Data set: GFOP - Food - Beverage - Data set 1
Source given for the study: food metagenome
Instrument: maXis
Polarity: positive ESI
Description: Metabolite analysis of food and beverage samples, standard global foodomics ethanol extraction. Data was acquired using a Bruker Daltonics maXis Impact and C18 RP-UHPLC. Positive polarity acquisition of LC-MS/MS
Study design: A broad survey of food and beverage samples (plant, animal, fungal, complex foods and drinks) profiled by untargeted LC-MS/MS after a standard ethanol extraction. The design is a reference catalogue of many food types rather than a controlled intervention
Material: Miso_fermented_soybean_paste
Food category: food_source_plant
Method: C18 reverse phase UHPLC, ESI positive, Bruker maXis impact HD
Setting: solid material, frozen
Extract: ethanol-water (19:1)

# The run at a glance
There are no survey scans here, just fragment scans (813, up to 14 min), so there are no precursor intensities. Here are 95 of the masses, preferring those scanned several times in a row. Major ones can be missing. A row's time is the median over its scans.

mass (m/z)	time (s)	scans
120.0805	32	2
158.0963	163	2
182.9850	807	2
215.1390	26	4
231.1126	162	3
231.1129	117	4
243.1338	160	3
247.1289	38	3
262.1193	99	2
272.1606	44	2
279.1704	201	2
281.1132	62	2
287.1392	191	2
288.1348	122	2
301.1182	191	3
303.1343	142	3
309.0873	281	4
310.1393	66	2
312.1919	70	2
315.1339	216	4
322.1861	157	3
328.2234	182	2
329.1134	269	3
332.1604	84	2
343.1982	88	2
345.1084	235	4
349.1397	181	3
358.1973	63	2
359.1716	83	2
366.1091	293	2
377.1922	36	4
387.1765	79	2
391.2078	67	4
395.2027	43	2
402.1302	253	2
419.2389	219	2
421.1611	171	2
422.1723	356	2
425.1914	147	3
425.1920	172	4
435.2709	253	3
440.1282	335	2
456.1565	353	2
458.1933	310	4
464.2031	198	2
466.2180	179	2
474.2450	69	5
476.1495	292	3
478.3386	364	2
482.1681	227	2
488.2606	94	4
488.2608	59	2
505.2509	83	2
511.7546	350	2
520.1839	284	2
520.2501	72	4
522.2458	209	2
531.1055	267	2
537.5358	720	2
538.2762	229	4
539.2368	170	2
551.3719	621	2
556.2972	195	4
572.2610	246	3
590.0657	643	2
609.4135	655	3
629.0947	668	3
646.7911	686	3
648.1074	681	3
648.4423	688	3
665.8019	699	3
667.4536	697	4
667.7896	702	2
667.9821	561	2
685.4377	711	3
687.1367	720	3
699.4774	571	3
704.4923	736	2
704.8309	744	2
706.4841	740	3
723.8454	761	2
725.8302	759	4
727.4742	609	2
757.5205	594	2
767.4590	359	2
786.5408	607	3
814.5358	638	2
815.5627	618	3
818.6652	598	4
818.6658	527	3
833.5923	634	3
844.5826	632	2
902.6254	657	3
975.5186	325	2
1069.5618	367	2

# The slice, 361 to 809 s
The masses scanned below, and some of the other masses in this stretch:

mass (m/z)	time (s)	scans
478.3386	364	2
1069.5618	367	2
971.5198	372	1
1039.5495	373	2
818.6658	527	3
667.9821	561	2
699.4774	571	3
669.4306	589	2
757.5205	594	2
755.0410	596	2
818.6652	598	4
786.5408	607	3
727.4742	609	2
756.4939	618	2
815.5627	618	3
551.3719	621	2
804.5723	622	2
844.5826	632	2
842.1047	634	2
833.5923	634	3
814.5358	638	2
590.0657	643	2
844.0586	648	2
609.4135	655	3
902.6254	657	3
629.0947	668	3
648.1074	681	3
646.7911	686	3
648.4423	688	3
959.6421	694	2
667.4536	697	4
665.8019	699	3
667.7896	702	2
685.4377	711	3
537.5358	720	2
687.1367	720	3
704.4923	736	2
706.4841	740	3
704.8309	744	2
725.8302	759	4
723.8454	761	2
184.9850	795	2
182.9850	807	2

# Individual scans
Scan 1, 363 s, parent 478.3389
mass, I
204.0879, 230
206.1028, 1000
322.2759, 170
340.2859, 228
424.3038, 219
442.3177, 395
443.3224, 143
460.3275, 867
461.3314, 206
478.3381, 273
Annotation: C24H48NO8+; most likely C24H47NO8 as [M+H]+. No structure assigned. Confidence 0.95.
Assigned peaks:
- 206.1028: C8H16NO5+
- 460.3275: C24H46NO7+ (loss of H2O)
- 478.3381: C24H48NO8+ (precursor)

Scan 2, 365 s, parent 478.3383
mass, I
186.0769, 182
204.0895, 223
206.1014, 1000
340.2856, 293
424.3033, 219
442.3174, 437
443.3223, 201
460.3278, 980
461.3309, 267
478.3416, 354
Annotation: C24H48NO8+; most likely C24H47NO8 as [M+H]+. No structure assigned.

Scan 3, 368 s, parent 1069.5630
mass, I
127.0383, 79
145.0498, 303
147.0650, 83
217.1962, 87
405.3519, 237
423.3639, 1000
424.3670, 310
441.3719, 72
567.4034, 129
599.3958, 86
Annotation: Small ions: 147.0650 C6H11O4+, 145.0498 C6H9O4+. No formula scored well. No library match.

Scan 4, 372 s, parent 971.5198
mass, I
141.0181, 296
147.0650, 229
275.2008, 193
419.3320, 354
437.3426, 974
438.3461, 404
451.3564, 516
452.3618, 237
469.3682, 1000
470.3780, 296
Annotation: C49H79O19+; most likely C49H78O19 as [M+H]+. No structure assigned. Confidence 0.95.
Assigned peaks:
- 141.0181: C6H5O4+
- 147.0650: C6H11O4+
- 275.2008: C18H27O2+
- 451.3564: C31H47O2+
- 469.3682: C31H49O3+

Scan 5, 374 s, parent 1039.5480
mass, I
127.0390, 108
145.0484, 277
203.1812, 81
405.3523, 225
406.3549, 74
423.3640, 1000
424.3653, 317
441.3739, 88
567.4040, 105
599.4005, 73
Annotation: Best ion formula, uncertain: C53H83O20+. Another ion of the same compound would help confirm this.

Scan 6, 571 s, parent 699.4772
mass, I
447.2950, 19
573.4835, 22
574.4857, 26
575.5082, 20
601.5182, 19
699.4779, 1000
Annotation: Best ion formula, uncertain: C39H70O8P+. What was isolated is the M+2 isotope of that ion.

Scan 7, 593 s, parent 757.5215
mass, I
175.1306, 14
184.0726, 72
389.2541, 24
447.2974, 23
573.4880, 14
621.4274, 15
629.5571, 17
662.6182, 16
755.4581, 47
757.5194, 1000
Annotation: Best ion formula, uncertain: C41H75NO9P+. What was isolated is the M+1 isotope of that ion. Confidence 0.58.

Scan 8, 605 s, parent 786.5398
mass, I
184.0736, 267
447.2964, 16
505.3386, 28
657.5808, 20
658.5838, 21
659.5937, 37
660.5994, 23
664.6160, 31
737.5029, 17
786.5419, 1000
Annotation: Best ion formula, uncertain: C44H78NNaO7P+. Another ion of the same compound would help confirm this. Confidence 0.81.
Assigned peaks:
- 657.5808: C43H77O4+
- 786.5419: C44H78NNaO7P+ (precursor)

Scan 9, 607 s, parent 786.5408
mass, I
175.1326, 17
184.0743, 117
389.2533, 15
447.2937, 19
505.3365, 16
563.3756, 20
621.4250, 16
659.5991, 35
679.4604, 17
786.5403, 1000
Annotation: Best ion formula, uncertain: C44H78NNaO7P+. Another ion of the same compound would help confirm this.

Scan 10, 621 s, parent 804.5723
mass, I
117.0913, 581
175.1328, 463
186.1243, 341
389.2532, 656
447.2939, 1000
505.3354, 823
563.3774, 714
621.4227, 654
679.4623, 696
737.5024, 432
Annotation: Small ions: 117.0913 C6H13O2+. No formula scored well. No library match.

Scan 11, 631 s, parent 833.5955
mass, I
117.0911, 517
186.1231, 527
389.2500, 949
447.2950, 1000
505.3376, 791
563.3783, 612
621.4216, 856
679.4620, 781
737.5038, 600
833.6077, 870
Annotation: Small ions: 117.0911 C6H13O2+. No formula scored well. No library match.

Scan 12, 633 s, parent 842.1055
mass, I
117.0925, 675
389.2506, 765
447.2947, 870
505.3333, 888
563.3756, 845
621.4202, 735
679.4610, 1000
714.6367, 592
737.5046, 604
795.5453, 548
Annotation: No formula scored well. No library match.

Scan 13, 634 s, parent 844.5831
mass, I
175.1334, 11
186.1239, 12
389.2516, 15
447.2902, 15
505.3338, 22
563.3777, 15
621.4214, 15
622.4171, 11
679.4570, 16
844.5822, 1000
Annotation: Best ion formula, uncertain: C49H83NO8P+. A better scan would help confirm this.

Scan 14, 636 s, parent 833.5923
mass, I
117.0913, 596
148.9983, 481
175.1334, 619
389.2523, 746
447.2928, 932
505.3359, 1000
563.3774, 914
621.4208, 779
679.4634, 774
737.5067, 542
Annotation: Small ions: 117.0913 C6H13O2+. No formula scored well. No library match.

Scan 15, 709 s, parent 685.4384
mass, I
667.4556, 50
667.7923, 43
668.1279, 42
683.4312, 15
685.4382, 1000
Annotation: Best ion formula, uncertain: C42H63NaO4P+. Another ion of the same compound would help confirm this.

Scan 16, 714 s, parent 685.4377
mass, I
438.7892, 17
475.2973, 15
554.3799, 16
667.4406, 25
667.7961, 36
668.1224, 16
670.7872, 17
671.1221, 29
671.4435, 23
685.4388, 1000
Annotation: Best ion formula, uncertain: C42H63NaO4P+. Another ion of the same compound would help confirm this.

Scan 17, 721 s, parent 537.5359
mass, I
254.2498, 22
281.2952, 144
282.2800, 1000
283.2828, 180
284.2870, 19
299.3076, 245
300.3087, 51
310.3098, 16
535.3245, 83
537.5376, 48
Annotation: Best ion formula, uncertain: C34H69N2O2+. A better scan would help confirm this.

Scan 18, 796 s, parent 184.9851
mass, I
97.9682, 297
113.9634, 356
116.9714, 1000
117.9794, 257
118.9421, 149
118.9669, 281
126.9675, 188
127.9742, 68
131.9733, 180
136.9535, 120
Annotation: Likely inorganic or metal-containing ion. Confidence 0.80.

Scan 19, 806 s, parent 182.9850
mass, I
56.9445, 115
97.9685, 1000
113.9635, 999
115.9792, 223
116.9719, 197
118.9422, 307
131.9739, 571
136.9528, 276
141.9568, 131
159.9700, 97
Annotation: Likely inorganic or metal-containing ion. Confidence 0.80.

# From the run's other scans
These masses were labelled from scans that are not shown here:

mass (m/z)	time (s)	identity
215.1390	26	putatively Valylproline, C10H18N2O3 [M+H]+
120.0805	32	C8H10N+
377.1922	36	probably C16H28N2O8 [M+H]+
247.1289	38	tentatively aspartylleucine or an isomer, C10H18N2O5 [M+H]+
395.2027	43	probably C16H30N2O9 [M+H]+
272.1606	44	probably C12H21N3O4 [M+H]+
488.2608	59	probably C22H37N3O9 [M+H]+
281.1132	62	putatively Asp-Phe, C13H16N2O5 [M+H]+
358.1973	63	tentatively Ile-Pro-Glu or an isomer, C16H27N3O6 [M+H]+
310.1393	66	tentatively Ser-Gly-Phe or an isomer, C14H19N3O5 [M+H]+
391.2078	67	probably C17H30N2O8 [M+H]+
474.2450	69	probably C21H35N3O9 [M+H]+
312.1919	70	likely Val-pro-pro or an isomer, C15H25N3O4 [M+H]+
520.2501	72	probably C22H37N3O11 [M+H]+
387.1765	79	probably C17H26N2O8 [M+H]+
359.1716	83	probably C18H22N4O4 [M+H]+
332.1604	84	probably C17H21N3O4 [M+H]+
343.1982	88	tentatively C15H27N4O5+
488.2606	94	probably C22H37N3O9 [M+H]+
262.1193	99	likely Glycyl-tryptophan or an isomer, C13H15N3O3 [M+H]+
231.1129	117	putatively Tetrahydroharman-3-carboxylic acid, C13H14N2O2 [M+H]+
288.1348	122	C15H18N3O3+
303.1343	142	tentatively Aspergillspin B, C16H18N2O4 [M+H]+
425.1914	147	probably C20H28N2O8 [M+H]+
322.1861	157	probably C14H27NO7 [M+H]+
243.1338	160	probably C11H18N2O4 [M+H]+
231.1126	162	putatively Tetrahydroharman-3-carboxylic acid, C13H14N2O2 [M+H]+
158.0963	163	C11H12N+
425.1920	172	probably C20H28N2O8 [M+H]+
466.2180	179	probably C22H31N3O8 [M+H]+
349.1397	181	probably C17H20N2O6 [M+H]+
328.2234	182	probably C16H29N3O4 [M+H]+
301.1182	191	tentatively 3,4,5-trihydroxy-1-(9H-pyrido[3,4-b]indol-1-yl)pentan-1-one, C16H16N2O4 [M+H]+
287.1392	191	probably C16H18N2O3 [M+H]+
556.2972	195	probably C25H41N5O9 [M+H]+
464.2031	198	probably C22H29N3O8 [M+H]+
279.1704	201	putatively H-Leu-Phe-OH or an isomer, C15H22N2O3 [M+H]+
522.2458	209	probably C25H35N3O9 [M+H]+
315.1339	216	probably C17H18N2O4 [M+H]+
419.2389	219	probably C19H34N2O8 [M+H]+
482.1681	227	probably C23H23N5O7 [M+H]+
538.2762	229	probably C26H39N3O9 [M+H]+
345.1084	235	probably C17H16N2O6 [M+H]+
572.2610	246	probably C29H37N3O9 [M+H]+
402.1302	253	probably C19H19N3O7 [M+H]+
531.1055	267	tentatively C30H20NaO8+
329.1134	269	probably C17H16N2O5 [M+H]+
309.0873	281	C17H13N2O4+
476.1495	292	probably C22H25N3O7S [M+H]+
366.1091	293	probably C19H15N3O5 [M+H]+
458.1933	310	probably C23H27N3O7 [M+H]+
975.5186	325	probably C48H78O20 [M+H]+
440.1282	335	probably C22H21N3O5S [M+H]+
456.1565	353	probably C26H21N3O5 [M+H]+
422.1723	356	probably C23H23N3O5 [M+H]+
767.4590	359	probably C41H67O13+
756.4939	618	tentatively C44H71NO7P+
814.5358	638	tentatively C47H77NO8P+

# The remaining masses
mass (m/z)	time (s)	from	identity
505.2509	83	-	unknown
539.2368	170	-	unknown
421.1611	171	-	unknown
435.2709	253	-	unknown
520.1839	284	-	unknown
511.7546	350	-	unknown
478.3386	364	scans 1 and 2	probably C24H47NO8 [M+H]+
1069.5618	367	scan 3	unknown
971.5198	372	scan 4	probably C49H78O19 [M+H]+
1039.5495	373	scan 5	tentatively C53H83O20+
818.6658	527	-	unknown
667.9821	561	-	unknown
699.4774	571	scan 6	perhaps an isotope peak of C39H70O8P+
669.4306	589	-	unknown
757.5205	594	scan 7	perhaps an isotope peak of C41H75NO9P+
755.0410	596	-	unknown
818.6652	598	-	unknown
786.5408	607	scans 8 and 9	tentatively C44H78NNaO7P+
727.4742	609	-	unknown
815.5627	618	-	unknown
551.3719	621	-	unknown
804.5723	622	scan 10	unknown
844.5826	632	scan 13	tentatively C49H83NO8P+
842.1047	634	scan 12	unknown
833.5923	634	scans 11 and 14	unknown
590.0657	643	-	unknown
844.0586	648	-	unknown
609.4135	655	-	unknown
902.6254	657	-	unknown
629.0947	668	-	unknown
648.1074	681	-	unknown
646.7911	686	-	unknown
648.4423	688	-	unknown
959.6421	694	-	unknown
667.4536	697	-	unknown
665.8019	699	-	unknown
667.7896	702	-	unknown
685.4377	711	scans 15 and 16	tentatively C42H63NaO4P+
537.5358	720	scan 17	tentatively C34H69N2O2+
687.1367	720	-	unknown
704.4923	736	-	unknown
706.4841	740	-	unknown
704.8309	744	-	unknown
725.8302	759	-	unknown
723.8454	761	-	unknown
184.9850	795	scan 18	probably an inorganic or metal-containing ion
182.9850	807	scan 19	probably an inorganic or metal-containing ion